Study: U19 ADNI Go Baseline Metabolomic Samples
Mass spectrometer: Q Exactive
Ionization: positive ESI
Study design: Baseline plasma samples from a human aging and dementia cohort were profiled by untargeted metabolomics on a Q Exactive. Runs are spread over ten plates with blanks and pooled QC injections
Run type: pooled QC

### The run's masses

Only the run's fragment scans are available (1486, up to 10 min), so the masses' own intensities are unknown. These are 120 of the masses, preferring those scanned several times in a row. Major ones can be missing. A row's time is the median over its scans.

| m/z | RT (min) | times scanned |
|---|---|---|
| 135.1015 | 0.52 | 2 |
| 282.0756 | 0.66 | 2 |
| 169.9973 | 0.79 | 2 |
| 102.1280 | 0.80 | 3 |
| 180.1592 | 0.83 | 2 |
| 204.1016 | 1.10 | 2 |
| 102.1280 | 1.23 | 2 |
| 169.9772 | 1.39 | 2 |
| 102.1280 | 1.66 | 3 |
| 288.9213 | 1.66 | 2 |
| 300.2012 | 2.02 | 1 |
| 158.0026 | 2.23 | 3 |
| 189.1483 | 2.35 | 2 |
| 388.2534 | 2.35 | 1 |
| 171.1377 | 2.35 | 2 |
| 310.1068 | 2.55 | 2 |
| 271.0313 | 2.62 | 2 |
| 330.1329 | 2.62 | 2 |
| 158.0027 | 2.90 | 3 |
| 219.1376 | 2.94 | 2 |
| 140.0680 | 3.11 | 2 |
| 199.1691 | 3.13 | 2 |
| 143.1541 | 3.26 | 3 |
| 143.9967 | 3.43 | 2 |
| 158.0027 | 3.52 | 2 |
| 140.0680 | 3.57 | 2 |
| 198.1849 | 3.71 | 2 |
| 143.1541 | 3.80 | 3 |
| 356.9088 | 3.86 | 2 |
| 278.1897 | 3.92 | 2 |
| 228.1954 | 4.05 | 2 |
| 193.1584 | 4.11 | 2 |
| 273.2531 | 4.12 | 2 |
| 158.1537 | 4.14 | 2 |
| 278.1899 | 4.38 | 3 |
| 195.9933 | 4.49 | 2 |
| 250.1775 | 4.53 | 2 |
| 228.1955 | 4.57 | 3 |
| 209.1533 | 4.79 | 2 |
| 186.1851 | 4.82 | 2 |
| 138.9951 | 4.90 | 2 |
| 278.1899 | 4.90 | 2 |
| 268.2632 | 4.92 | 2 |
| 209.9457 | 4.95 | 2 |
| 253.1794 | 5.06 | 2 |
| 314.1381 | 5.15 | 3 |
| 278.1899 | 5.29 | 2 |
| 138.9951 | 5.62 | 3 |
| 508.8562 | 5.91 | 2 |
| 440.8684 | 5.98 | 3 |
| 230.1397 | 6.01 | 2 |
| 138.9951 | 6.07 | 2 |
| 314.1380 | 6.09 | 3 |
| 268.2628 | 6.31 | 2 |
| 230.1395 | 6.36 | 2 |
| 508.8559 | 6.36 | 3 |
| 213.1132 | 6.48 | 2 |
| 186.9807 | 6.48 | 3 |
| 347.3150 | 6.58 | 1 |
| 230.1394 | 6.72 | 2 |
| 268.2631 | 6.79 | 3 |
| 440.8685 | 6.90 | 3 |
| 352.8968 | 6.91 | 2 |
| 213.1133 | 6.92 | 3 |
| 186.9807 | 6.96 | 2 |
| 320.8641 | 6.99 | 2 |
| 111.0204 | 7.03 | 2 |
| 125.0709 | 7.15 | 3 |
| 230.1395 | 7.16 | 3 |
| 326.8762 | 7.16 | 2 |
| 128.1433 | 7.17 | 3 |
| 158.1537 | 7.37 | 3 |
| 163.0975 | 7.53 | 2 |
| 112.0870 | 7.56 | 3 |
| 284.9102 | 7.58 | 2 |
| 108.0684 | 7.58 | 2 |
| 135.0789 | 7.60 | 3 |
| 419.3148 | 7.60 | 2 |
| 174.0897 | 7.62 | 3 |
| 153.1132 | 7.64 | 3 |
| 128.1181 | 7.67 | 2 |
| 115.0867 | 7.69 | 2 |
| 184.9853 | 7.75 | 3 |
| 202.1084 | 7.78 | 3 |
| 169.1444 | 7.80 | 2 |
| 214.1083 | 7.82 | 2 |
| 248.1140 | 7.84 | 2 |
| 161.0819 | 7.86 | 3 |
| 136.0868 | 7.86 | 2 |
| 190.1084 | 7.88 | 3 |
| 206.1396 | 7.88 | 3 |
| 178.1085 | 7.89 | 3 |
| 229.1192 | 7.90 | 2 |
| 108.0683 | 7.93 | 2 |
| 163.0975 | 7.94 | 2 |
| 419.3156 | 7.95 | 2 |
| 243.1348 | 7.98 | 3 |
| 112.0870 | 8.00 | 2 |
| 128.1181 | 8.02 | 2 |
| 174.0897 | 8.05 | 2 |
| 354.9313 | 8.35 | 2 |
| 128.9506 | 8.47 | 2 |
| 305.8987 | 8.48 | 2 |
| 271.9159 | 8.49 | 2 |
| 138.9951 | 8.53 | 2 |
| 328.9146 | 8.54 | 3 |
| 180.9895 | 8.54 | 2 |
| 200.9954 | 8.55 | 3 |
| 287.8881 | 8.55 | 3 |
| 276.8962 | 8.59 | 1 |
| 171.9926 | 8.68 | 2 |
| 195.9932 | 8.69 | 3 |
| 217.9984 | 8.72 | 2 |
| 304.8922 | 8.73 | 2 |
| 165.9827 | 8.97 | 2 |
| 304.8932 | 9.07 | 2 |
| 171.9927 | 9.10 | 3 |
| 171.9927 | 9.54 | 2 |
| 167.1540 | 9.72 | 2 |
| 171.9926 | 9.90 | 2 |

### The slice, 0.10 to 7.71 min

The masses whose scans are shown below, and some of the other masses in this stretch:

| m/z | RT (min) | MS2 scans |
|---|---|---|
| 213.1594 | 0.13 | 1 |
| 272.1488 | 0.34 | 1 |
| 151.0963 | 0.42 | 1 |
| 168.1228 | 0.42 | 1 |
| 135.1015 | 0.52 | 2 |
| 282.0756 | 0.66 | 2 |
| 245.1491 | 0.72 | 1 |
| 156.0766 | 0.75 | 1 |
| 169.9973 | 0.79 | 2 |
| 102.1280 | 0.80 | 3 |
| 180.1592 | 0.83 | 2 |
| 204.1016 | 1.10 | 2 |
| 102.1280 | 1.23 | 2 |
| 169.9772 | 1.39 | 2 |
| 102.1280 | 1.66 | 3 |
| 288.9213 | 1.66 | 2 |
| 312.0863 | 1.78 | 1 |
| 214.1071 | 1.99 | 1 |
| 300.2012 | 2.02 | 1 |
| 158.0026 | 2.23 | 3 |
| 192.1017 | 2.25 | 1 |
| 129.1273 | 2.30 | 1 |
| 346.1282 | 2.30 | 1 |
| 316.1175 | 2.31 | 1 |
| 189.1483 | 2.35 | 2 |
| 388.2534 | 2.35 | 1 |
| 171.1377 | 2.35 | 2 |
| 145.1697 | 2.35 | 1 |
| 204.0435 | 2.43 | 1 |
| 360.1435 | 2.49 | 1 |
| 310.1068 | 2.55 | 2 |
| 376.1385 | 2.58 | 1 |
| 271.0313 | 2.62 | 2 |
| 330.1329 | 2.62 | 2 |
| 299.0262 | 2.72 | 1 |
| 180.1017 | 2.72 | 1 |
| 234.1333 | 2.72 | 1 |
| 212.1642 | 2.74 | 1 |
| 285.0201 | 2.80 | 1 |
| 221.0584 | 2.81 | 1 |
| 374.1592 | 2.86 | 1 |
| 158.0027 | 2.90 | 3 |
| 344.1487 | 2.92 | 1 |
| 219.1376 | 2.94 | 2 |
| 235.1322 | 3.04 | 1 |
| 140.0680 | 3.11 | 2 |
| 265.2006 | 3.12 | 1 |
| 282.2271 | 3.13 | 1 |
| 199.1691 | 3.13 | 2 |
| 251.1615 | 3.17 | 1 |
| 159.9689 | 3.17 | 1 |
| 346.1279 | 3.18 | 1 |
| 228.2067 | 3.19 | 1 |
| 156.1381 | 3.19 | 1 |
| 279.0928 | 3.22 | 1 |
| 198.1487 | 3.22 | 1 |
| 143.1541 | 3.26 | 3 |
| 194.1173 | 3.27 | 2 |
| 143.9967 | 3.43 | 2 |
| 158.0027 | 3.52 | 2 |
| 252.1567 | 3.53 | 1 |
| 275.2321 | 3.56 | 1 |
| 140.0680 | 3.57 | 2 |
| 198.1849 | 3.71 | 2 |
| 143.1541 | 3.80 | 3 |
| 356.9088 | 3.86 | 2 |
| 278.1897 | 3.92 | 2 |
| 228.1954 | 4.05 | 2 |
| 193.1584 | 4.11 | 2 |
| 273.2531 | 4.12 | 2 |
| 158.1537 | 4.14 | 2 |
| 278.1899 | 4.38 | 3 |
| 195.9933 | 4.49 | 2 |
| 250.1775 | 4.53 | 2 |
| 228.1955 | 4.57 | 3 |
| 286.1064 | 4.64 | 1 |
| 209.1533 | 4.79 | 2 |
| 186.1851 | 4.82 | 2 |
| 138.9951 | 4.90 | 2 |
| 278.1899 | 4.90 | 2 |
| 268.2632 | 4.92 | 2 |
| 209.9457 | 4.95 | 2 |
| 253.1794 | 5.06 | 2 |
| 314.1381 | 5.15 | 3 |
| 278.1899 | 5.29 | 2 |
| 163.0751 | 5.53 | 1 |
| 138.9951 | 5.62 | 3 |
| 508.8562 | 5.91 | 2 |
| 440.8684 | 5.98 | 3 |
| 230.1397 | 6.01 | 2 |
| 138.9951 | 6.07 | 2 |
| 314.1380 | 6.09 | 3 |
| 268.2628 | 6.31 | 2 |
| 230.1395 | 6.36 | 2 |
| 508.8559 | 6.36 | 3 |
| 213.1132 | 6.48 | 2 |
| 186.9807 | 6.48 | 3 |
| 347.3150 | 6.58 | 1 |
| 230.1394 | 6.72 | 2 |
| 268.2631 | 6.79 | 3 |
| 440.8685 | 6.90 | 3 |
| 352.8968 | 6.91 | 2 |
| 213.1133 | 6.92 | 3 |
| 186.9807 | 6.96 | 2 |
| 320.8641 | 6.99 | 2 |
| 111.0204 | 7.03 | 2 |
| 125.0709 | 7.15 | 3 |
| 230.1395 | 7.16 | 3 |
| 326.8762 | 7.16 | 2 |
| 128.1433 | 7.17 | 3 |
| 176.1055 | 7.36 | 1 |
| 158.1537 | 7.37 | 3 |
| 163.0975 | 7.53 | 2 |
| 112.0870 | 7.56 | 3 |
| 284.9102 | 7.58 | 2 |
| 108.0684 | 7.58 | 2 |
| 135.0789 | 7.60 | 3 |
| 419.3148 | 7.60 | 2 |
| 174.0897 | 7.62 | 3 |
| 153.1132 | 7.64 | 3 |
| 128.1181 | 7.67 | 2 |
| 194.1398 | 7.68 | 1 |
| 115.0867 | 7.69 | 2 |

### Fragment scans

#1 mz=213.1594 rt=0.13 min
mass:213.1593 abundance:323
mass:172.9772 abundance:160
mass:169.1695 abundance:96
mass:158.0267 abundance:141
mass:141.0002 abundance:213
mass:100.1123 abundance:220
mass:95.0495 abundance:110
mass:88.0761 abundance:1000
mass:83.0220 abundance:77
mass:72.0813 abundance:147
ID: Ion C11H21N2O2+, likely [M+H]+ of C11H20N2O2; structure open.
Annotated peaks:
  72.0813 = C4H10N+
  88.0761 = C4H10NO+
  95.0495 = C6H7O+
  100.1123 = C6H14N+
  169.1695 = C10H21N2+
  213.1593 = C11H21N2O2+ (precursor)

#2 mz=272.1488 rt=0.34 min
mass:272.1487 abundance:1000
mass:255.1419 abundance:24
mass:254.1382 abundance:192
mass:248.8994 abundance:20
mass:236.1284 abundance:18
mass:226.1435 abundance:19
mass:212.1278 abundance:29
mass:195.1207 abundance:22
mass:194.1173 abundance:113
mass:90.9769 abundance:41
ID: Ion C13H22NO5+, likely [M+H]+ of C13H21NO5; structure open.
Annotated peaks:
  194.1173 = C11H16NO2+
  212.1278 = C11H18NO3+
  226.1435 = C12H20NO3+
  236.1284 = C13H18NO3+
  254.1382 = C13H20NO4+
  272.1487 = C13H22NO5+ (precursor)

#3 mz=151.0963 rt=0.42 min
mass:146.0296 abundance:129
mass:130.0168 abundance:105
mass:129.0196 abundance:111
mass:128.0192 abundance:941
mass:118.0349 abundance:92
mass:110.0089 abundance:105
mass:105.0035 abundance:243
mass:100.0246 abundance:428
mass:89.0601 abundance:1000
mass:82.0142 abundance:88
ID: [M+H]+ of C6H14O4, probably Triethylene glycol, OCCOCCOCCO. Some main peaks are unassigned, so the spectrum may be mixed.

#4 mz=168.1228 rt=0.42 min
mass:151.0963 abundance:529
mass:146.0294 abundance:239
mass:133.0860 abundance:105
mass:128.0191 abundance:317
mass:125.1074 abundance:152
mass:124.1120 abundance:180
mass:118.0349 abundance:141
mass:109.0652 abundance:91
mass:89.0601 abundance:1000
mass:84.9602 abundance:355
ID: Elutes with scan 3, and the two masses fit one molecule, C6H14O4, as [M+H]+ there and [M+NH4]+ here. That would make the ion C6H18NO4+.
Annotated peaks:
  89.0601 = C4H9O2+
  133.0860 = C6H13O3+
  151.0963 = C6H15O4+
Chance of each structure for C6H14O4 [M+NH4]+:
  Triethylene glycol, OCCOCCOCCO (0.42)
  none of these (0.58)

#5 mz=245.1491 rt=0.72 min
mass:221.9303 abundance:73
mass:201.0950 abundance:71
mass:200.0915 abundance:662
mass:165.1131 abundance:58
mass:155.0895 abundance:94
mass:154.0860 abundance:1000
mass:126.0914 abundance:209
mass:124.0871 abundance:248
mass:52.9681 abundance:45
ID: Composition C11H21N2O4+; not identified further.
Annotated peaks:
  126.0914 = C7H12NO+
  154.0860 = C8H12NO2+
  165.1131 = C7H17O4+
  200.0915 = C9H14NO4+

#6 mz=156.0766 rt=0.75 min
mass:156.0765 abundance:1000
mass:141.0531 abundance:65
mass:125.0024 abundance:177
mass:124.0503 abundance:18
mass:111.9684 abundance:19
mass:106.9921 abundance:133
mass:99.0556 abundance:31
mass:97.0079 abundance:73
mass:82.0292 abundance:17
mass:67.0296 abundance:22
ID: Ion C6H10N3O2+, likely [M+H]+ of C6H9N3O2; structure open.

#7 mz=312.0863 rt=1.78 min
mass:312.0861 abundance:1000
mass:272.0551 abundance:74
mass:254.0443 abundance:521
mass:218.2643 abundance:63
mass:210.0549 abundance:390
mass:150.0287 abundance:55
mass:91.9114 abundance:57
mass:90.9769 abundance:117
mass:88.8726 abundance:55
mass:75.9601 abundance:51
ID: Best ion formula, uncertain: C17H14NO5+.
Annotated peaks:
  210.0549 = C13H8NO2+
  254.0443 = C14H8NO4+
  272.0551 = C14H10NO5+
  312.0861 = C17H14NO5+ (precursor)
Chance of each structure for C17H13NO5 [M+H]+:
  CC1(C)OC(=O)C(=Cc2cc3[nH]c4ccccc4c3o2)C(=O)O1 (in silico) (0.13)
  none of these (0.87)

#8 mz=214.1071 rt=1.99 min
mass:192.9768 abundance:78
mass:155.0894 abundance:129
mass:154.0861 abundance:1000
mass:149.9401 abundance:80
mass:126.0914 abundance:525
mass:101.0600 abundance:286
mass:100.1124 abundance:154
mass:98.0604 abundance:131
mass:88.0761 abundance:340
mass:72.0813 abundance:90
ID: Ion C10H16NO4+, likely [M+H]+ of C10H15NO4; structure open.
Annotated peaks:
  72.0813 = C4H10N+
  88.0761 = C4H10NO+
  98.0604 = C5H8NO+
  100.1124 = C6H14N+
  101.0600 = C5H9O2+
  126.0914 = C7H12NO+
  154.0861 = C8H12NO2+

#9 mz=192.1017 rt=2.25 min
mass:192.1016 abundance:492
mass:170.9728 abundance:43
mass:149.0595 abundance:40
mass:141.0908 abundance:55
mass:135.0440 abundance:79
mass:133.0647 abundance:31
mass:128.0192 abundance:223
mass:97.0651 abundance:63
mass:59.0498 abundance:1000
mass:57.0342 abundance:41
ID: Best ion formula, uncertain: C11H14NO2+. This scan alone may not settle the call.
Annotated peaks:
  57.0342 = C3H5O+
  59.0498 = C3H7O+
  97.0651 = C6H9O+
  135.0440 = C8H7O2+
  192.1016 = C11H14NO2+ (precursor)

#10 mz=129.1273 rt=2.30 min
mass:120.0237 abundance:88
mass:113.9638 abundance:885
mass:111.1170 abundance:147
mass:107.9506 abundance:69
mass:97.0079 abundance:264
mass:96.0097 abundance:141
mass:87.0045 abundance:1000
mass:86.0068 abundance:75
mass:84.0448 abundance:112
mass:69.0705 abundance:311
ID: Ion C8H17O+, likely [M+H]+ of C8H16O; structure open. Some main peaks are unassigned, so the spectrum may be mixed.

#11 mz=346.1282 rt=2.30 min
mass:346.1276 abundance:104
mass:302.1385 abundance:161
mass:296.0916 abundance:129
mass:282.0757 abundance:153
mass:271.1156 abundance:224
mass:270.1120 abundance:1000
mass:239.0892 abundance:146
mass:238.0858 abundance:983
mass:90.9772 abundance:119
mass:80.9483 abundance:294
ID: Ion C18H20NO6+, likely [M+H]+ of C18H19NO6; structure open.
Annotated peaks:
  238.0858 = C15H12NO2+
  270.1120 = C16H16NO3+
  282.0757 = C16H12NO4+
  296.0916 = C17H14NO4+
  302.1385 = C17H20NO4+
  346.1276 = C18H20NO6+ (precursor)
Chance of each structure for C18H19NO6 [M+H]+:
  COC(=O)C1=C(C)N=C(C)C(C(=O)O)C1c1ccccc1C(=O)OC (in silico) (0.08)
  COC(=O)c1c(C)nc(C)c(C(=O)O)c1-c1cccc(OC)c1OC (0.06)
  none of these (0.86)

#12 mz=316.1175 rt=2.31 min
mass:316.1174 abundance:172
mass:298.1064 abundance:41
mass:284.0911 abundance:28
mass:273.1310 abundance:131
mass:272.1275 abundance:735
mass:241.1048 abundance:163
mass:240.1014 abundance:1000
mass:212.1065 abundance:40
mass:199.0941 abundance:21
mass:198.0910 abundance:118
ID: Best ion formula, uncertain: C17H18NO5+.
Annotated peaks:
  198.0910 = C13H12NO+
  212.1065 = C14H14NO+
  240.1014 = C15H14NO2+
  272.1275 = C16H18NO3+
  316.1174 = C17H18NO5+ (precursor)

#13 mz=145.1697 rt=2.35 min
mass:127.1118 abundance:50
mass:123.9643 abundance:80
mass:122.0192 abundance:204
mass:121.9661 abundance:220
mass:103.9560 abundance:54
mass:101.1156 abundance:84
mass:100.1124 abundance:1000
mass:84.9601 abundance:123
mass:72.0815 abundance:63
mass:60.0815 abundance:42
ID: Ion C8H21N2+, likely [M+H]+ of C8H20N2; structure open.
Annotated peaks:
  60.0815 = C3H10N+
  72.0815 = C4H10N+
  100.1124 = C6H14N+
Chance of each structure for C8H20N2 [M+H]+:
  N,N'-diethylbutane-1,4-diamine, CCNCCCCNCC (0.28)
  none of these (0.72)

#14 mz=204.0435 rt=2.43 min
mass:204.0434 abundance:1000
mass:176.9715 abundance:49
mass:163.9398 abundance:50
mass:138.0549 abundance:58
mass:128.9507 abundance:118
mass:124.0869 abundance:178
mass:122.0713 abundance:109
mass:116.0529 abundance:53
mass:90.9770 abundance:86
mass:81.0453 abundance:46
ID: Best ion formula, uncertain: C6H10N3O3S+. The call may need more than this one scan.

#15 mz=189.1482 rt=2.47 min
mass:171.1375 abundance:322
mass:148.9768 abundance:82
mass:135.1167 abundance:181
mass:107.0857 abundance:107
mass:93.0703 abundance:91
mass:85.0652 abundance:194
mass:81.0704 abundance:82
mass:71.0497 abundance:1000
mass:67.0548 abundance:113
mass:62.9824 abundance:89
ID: Ion C10H21O3+, likely [M+H]+ of C10H20O3; structure open.
Annotated peaks:
  67.0548 = C5H7+
  71.0497 = C4H7O+
  81.0704 = C6H9+
  85.0652 = C5H9O+
  93.0703 = C7H9+
  107.0857 = C8H11+
  135.1167 = C10H15+
  171.1375 = C10H19O2+

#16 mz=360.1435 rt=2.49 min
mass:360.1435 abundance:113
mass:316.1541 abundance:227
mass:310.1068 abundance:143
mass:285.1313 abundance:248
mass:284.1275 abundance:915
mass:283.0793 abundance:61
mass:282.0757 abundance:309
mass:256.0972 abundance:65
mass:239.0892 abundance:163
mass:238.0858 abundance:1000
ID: Ion C19H22NO6+, likely [M+H]+ of C19H21NO6; structure open.
Annotated peaks:
  238.0858 = C15H12NO2+
  256.0972 = C15H14NO3+
  282.0757 = C16H12NO4+
  284.1275 = C17H18NO3+
  310.1068 = C18H16NO4+
  316.1541 = C18H22NO4+
  360.1435 = C19H22NO6+ (precursor)

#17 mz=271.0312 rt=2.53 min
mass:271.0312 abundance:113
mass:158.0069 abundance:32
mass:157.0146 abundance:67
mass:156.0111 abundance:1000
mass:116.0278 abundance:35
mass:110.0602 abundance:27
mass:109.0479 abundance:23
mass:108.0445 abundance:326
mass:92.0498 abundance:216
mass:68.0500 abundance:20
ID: Neutral formula C9H10N4O2S2 ([M+H]+); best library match sulfamethizole, SMILES Cc1nnc(NS(=O)(=O)c2ccc(N)cc2)s1.
Annotated peaks:
  92.0498 = C6H6N+ (*c1ccc(N)cc1)
  108.0445 = C6H6NO+
  116.0278 = C3H6N3S+
  156.0111 = C6H6NO2S+ (*S(=O)(=O)c1ccc(N)cc1)
  271.0312 = C9H11N4O2S2+ (precursor)

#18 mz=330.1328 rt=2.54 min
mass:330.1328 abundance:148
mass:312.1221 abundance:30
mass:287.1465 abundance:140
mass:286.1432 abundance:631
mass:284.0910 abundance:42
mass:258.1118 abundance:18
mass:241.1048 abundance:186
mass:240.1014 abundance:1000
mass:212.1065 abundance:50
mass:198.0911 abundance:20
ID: Ion C18H20NO5+, likely [M+H]+ of C18H19NO5; structure open.
Annotated peaks:
  212.1065 = C14H14NO+
  240.1014 = C15H14NO2+
  286.1432 = C17H20NO3+
  330.1328 = C18H20NO5+ (precursor)

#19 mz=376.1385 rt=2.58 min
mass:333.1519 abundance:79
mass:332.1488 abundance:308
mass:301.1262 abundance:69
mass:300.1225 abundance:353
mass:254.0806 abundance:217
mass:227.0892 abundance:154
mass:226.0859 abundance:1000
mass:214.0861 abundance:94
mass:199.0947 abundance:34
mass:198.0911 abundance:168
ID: Composition C19H22NO7+; not identified further.
Annotated peaks:
  198.0911 = C13H12NO+
  214.0861 = C13H12NO2+
  226.0859 = C14H12NO2+
  254.0806 = C15H12NO3+
  300.1225 = C17H18NO4+
  332.1488 = C18H22NO5+

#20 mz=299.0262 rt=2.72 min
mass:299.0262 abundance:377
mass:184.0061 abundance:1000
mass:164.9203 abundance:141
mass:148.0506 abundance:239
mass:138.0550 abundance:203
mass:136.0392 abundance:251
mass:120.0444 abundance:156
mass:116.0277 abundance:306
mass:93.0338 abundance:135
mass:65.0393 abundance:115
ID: Ion C10H11N4O3S2+, likely [M+H]+ of C10H10N4O3S2; structure open.
Annotated peaks:
  65.0393 = C5H5+
  93.0338 = C6H5O+
  116.0277 = C3H6N3S+
  120.0444 = C7H6NO+
  136.0392 = C7H6NO2+
  138.0550 = C7H8NO2+
  148.0506 = C7H6N3O+
  184.0061 = C7H6NO3S+
  299.0262 = C10H11N4O3S2+ (precursor)
Chance of each structure for C10H10N4O3S2 [M+H]+:
  Cc1nnc(NS(=O)(=O)c2ccc(NC=O)cc2)s1 (in silico) (0.22)
  none of these (0.78)

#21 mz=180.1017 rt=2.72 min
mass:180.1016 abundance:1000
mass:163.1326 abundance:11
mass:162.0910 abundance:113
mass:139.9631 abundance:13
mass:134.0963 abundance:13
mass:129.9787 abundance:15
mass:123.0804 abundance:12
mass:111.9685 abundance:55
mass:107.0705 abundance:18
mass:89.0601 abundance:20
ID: Ion C10H14NO2+, likely [M+H]+ of C10H13NO2; structure open.
Annotated peaks:
  123.0804 = C8H11O+
  134.0963 = C9H12N+
  162.0910 = C10H12NO+
  180.1016 = C10H14NO2+ (precursor)

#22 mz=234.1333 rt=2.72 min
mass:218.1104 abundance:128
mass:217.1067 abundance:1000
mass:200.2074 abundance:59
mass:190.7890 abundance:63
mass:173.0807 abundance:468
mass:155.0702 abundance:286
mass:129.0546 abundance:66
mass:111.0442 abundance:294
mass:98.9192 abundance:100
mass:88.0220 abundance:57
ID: Composition C10H20NO5+; not identified further.
Annotated peaks:
  111.0442 = C6H7O2+
  129.0546 = C6H9O3+
  155.0702 = C8H11O3+
  173.0807 = C8H13O4+
  217.1067 = C10H17O5+

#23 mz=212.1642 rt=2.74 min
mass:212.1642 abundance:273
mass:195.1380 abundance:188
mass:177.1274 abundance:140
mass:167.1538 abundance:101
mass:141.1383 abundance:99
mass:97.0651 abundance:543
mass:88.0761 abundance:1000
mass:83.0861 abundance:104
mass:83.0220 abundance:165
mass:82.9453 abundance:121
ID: Composition C12H22NO2+; not identified further.
Annotated peaks:
  83.0861 = C6H11+
  88.0761 = C4H10NO+
  97.0651 = C6H9O+
  177.1274 = C12H17O+
  195.1380 = C12H19O2+
  212.1642 = C12H22NO2+ (precursor)

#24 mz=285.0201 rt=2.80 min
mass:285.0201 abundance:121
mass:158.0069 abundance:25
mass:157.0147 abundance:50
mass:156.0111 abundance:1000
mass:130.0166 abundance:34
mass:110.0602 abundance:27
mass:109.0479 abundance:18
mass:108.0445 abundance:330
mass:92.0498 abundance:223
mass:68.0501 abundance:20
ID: Sulfachloropyridazine, C10H9ClN4O2S, [M+H]+, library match (level 2). SMILES Nc1ccc(S(=O)(=O)Nc2ccc(Cl)nn2)cc1 The spectrum does not separate it from Sulfaclozine (Nc1ccc(S(=O)(=O)Nc2cncc(Cl)n2)cc1).
Annotated peaks:
  68.0501 = C4H6N+
  92.0498 = C6H6N+
  108.0445 = C6H6NO+
  110.0602 = C6H8NO+
  130.0166 = C4H5ClN3+
  156.0111 = C6H6NO2S+
  285.0201 = C10H10ClN4O2S+ (precursor)

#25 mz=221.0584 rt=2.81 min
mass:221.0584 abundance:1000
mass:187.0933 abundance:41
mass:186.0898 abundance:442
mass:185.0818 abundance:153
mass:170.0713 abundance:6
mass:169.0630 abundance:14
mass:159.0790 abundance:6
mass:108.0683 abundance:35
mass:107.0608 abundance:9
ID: Ion C10H10ClN4+, likely [M+H]+ of C10H9ClN4; structure open.
Annotated peaks:
  185.0818 = C10H9N4+
  186.0898 = C10H10N4+•
  221.0584 = C10H10ClN4+ (precursor)
Chance of each structure for C10H9ClN4 [M+H]+:
  4-N-(6-chloropyridazin-3-yl)benzene-1,4-diamine, Nc1ccc(Nc2ccc(Cl)nn2)cc1 (0.15)
  4-N-(5-chloropyrimidin-2-yl)benzene-1,4-diamine, Nc1ccc(Nc2ncc(Cl)cn2)cc1 (0.04)
  Nc1ccc(Nc2nccc(Cl)n2)cc1 (in silico) (0.03)
  none of these (0.78)

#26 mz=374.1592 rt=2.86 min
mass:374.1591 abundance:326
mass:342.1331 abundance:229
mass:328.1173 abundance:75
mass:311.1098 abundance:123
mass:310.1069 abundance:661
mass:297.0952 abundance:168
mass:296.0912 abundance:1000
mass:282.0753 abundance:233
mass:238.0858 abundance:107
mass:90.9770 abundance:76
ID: Ion C20H24NO6+, likely [M+H]+ of C20H23NO6; structure open.
Annotated peaks:
  238.0858 = C15H12NO2+
  296.0912 = C17H14NO4+
  310.1069 = C18H16NO4+
  328.1173 = C18H18NO5+
  342.1331 = C19H20NO5+
  374.1591 = C20H24NO6+ (precursor)

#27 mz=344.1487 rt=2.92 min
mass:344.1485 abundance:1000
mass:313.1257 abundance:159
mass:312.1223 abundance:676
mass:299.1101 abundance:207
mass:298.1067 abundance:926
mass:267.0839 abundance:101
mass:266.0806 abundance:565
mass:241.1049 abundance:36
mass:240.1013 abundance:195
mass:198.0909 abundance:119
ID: Ion C19H22NO5+, likely [M+H]+ of C19H21NO5; structure open.
Annotated peaks:
  198.0909 = C13H12NO+
  240.1013 = C15H14NO2+
  266.0806 = C16H12NO3+
  298.1067 = C17H16NO4+
  312.1223 = C18H18NO4+
  344.1485 = C19H22NO5+ (precursor)

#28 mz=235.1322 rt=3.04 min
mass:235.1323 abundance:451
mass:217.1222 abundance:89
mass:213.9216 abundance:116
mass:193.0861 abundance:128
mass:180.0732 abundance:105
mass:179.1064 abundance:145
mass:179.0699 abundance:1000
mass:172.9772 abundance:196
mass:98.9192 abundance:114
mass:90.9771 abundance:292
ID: Composition C14H19O3+; not identified further.
Annotated peaks:
  179.0699 = C10H11O3+
  179.1064 = C11H15O2+
  193.0861 = C11H13O3+
  217.1222 = C14H17O2+
  235.1323 = C14H19O3+ (precursor)
Chance of each structure for C14H18O3 [M+H]+:
  1-[2,4-dihydroxy-3-(3-methylbut-2-enyl)phenyl]propan-1-one, CCC(=O)c1ccc(O)c(CC=C(C)C)c1O (0.10)
  none of these (0.90)

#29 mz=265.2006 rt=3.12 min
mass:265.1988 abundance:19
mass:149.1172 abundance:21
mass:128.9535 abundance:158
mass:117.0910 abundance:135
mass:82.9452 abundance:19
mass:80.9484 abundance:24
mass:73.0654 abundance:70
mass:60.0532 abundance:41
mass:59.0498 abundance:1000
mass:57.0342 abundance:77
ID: Ion C13H29O5+, likely [M+H]+ of C13H28O5; structure open.
Annotated peaks:
  57.0342 = C3H5O+
  59.0498 = C3H7O+
  73.0654 = C4H9O+
  117.0910 = C6H13O2+
  265.1988 = C13H29O5+ (precursor)
Chance of each structure for C13H28O5 [M+H]+:
  COCC(C)OCC(C)OCC(C)OCC(C)O (0.09)
  2-[2-[2-(2-methoxypropoxy)propoxy]propoxy]propan-1-ol, COC(C)COC(C)COC(C)COC(C)CO (0.08)
  none of these (0.83)

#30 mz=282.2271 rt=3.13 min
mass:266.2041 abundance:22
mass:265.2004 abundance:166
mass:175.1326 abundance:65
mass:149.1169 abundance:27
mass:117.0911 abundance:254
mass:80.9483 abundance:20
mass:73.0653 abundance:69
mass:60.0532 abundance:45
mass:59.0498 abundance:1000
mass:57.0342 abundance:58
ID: Comes out with scan 29, and together they fit one molecule, C13H28O5, as [M+H]+ there and [M+NH4]+ here. That would make the ion C13H32NO5+.
Annotated peaks:
  57.0342 = C3H5O+
  59.0498 = C3H7O+
  73.0653 = C4H9O+
  117.0911 = C6H13O2+
  265.2004 = C13H29O5+
Chance of each structure for C13H28O5 [M+NH4]+:
  3-[3-[3-(3-methoxypropoxy)propoxy]propoxy]propan-1-ol, COCCCOCCCOCCCOCCCO (0.10)
  COCC(C)OCC(C)OCC(C)OCC(C)O (0.06)
  none of these (0.84)

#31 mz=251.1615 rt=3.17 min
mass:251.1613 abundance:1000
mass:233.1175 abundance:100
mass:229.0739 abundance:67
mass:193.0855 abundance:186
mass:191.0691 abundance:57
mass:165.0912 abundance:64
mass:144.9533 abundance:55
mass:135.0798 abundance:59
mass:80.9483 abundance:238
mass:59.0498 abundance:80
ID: Best ion formula, uncertain: C13H24NaO3+. Another ion of the same compound would help confirm this.

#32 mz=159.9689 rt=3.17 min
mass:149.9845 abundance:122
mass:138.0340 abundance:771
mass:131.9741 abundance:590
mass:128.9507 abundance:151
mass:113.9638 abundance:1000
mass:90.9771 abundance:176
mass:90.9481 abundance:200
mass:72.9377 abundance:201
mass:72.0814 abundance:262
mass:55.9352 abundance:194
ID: Likely inorganic or metal-containing ion.

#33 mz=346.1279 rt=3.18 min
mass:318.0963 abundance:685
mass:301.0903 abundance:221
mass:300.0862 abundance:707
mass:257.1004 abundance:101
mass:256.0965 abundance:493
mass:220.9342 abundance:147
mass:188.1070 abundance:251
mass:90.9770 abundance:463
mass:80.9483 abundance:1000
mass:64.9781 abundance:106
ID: Composition C18H20NO6+; not identified further. This scan alone may not settle the call.

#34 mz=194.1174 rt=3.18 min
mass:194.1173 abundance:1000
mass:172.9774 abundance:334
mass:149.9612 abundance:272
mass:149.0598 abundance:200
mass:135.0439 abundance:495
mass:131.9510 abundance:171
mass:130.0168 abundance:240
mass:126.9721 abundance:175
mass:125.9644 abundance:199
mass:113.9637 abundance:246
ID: Composition C11H16NO2+; not identified further. This scan alone may not settle the call. Some main peaks are unassigned, so the spectrum may be mixed.

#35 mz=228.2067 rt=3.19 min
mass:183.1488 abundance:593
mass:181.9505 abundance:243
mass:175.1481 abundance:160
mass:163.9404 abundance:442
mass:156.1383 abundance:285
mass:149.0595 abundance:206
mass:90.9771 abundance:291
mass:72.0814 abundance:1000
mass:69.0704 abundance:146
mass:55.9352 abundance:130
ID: Best ion formula, uncertain: C12H26N3O+. This scan alone may not settle the call.

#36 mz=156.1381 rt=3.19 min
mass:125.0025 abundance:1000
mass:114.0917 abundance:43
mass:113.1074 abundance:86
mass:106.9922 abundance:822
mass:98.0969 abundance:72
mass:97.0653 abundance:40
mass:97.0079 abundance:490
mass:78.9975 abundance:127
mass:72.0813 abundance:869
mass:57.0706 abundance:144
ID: Ion C9H18NO+, likely [M+H]+ of C9H17NO; structure open. Some main peaks are unassigned, so the spectrum may be mixed.

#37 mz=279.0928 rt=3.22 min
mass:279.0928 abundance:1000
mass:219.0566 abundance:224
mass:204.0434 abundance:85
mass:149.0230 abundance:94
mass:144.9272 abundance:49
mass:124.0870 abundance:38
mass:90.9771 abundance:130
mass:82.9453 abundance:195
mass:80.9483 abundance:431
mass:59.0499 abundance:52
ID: Composition C18H16OP+; not identified further. This scan alone may not settle the call.

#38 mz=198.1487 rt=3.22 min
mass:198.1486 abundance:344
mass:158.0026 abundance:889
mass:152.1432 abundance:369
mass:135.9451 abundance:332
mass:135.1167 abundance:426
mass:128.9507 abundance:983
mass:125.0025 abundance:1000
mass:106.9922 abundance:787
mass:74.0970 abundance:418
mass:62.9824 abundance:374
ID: Best ion formula, uncertain: C11H20NO2+. This scan alone may not settle the call. Some main peaks are unassigned, so the spectrum may be mixed.

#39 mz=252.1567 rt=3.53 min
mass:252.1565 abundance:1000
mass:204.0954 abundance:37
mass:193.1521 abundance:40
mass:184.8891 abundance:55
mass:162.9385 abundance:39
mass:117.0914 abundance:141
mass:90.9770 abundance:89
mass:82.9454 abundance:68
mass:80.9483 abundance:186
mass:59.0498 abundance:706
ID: Ion C12H23NNaO3+, likely [M+Na]+ of C12H23NO3; structure open. Another ion of the same compound would help confirm this.
Annotated peaks:
  59.0498 = C3H7O+
  117.0914 = C6H13O2+
  252.1565 = C12H23NNaO3+ (precursor)

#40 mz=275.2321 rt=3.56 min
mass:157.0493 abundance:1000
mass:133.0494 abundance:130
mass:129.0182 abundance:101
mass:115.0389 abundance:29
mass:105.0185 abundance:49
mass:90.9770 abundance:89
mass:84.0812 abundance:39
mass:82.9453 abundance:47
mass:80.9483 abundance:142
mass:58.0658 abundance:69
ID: Best ion formula, uncertain: C14H31N2O3+. Another ion of the same compound would help confirm this. Some main peaks are unassigned, so the spectrum may be mixed.

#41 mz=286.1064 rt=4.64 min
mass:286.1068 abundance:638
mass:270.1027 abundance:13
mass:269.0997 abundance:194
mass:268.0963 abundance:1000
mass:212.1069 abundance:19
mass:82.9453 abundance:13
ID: Composition C16H16NO4+; not identified further. Likely class: Coumarins and derivatives.
Annotated peaks:
  268.0963 = C16H14NO3+
  286.1068 = C16H16NO4+ (precursor)

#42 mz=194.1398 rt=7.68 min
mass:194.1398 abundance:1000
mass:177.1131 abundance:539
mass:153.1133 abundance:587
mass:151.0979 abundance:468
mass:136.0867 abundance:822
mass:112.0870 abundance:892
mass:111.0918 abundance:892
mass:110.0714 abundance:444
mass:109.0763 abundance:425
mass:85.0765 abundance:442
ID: Composition C9H16N5+; not identified further. This scan alone may not settle the call.
Annotated peaks:
  85.0765 = C4H9N2+
  109.0763 = C6H9N2+
  110.0714 = C5H8N3+
  111.0918 = C6H11N2+
  112.0870 = C5H10N3+
  136.0867 = C7H10N3+
  151.0979 = C7H11N4+
  153.1133 = C7H13N4+
  194.1398 = C9H16N5+ (precursor)

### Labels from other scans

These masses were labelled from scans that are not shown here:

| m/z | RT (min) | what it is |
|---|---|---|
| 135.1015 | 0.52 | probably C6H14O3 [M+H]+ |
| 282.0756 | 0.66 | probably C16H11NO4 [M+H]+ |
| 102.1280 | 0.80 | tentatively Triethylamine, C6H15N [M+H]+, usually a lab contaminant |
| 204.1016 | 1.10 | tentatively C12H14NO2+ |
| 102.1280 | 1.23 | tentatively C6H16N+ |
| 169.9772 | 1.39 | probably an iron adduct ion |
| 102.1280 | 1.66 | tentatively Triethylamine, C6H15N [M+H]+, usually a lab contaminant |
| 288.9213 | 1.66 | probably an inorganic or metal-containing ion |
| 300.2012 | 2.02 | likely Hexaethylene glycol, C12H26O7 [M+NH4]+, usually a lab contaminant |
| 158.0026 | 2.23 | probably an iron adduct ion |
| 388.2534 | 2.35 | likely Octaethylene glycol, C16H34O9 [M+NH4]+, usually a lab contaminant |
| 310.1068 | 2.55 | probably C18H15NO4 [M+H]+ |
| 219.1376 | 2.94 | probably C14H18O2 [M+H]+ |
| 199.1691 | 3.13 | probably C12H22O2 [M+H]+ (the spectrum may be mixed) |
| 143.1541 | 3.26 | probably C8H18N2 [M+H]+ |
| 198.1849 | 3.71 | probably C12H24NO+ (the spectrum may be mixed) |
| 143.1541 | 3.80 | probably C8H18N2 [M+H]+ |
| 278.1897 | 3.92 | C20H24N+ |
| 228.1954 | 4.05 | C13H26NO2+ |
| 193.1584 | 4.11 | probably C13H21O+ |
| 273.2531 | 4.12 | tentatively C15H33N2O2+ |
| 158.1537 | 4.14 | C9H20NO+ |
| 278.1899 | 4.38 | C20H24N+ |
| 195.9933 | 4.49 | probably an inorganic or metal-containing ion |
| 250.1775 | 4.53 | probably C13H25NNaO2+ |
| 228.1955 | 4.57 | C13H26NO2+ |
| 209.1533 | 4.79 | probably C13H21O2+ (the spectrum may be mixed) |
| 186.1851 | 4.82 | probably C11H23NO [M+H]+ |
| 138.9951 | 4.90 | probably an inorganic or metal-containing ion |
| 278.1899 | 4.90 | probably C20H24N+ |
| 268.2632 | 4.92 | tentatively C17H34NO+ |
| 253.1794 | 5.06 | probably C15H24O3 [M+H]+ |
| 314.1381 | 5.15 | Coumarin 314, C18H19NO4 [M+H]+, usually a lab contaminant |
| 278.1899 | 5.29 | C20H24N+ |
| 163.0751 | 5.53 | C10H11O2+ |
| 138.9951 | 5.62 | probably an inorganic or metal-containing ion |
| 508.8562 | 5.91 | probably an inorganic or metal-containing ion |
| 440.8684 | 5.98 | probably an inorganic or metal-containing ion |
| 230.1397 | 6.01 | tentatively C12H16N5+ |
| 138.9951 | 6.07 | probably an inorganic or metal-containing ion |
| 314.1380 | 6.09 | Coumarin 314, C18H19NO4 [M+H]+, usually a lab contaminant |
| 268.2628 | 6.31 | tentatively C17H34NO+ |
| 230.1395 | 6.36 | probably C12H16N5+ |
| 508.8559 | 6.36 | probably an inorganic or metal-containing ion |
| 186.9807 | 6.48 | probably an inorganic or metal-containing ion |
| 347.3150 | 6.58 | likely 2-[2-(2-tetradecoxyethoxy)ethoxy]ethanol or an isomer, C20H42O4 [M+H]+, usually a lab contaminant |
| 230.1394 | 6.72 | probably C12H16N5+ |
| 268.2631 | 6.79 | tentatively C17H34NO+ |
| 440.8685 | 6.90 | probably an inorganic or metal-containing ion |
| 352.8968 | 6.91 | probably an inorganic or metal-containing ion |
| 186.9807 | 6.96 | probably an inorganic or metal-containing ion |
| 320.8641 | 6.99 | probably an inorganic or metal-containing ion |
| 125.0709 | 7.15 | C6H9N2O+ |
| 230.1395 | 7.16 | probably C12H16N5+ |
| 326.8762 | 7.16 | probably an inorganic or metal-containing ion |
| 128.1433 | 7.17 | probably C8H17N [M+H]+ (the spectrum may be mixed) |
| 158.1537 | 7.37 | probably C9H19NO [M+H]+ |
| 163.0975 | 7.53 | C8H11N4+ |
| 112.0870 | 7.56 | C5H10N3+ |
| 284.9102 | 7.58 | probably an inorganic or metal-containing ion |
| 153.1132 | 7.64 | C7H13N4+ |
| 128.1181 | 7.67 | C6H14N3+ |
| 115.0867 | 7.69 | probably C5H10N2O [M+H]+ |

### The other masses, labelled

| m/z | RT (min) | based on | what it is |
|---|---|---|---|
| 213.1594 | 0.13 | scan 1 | probably C11H20N2O2 [M+H]+ |
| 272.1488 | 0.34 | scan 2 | probably C13H21NO5 [M+H]+ |
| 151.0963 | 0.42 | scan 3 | likely Triethylene glycol, C6H14O4 [M+H]+ (the spectrum may be mixed), usually a lab contaminant |
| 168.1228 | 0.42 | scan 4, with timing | probably [M+NH4]+ of the molecule that gives 151.0963 (likely Triethylene glycol), usually a lab contaminant |
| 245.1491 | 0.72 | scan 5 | C11H21N2O4+ |
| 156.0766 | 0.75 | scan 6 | probably C6H9N3O2 [M+H]+ |
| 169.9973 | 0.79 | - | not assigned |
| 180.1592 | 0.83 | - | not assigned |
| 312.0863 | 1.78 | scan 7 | tentatively C17H14NO5+ |
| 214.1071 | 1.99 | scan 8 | probably C10H15NO4 [M+H]+ |
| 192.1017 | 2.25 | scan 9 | tentatively C11H14NO2+ |
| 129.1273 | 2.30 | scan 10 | probably C8H16O [M+H]+ (the spectrum may be mixed) |
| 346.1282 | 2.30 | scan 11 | probably C18H19NO6 [M+H]+ |
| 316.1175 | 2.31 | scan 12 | tentatively C17H18NO5+ |
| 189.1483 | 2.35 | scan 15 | probably C10H20O3 [M+H]+ |
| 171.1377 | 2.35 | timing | probably [M+H-H2O]+ of the molecule that gives 189.1483 (C10H20O3) |
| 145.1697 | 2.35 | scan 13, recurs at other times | probably C8H20N2 [M+H]+ (perhaps background, or a peak's tail) |
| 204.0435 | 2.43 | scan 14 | tentatively C6H10N3O3S+ |
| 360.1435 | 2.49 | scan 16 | probably C19H21NO6 [M+H]+ |
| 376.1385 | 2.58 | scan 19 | C19H22NO7+ |
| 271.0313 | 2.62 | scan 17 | putatively sulfamethizole, C9H10N4O2S2 [M+H]+, often an added standard |
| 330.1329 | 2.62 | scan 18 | probably C18H19NO5 [M+H]+ |
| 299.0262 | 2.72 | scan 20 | probably C10H10N4O3S2 [M+H]+ |
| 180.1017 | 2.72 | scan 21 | probably C10H13NO2 [M+H]+ |
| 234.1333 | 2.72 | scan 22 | C10H20NO5+ |
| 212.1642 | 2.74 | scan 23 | C12H22NO2+ |
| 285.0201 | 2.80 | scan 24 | putatively Sulfachloropyridazine or an isomer, C10H9ClN4O2S [M+H]+, often an added standard |
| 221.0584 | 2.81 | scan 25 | probably C10H9ClN4 [M+H]+ |
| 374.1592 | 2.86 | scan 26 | probably C20H23NO6 [M+H]+ |
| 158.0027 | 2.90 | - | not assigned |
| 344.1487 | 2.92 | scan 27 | probably C19H21NO5 [M+H]+ |
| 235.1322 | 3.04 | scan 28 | C14H19O3+ |
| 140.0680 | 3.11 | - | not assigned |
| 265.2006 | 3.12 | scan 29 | probably C13H28O5 [M+H]+ |
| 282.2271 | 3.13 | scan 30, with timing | probably [M+NH4]+ of the molecule that gives 265.2006 (C13H28O5) |
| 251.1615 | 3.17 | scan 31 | tentatively C13H24NaO3+ |
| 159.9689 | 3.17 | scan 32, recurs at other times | probably an inorganic or metal-containing ion (perhaps background, or a peak's tail) |
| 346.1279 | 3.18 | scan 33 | probably C18H20NO6+ |
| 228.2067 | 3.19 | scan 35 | tentatively C12H26N3O+ |
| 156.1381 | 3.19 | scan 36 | probably C9H17NO [M+H]+ (the spectrum may be mixed) |
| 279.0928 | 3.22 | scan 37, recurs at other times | probably C18H16OP+ (perhaps background, or a peak's tail) |
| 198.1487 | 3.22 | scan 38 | tentatively C11H20NO2+ (the spectrum may be mixed) |
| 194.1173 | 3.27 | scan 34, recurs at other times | probably C11H16NO2+ (the spectrum may be mixed) (perhaps background, or a peak's tail) |
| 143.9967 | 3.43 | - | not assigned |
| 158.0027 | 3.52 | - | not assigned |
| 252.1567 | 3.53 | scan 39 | probably C12H23NO3 [M+Na]+ |
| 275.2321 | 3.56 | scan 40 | tentatively C14H31N2O3+ (the spectrum may be mixed) |
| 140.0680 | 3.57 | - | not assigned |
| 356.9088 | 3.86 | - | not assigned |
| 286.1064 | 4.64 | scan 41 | C16H16NO4+ |
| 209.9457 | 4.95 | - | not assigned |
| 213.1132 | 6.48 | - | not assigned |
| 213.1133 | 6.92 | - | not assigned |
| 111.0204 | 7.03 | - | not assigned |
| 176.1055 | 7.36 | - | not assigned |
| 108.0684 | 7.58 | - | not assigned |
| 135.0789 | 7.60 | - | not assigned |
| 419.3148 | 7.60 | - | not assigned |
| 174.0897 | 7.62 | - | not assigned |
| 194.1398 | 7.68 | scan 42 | probably C9H16N5+ |

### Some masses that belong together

- At 0.42 min, 2 masses probably come from one molecule, likely Triethylene glycol (C6H14O4), usually a lab contaminant: 151.0963 [M+H]+ and 168.1228 [M+NH4]+.
- At 2.35 min, 2 masses probably come from one molecule, C10H20O3: 189.1483 [M+H]+ and 171.1377 [M+H-H2O]+.
- At 3.12 min, 2 masses probably come from one molecule, C13H28O5: 265.2006 [M+H]+ and 282.2271 [M+NH4]+.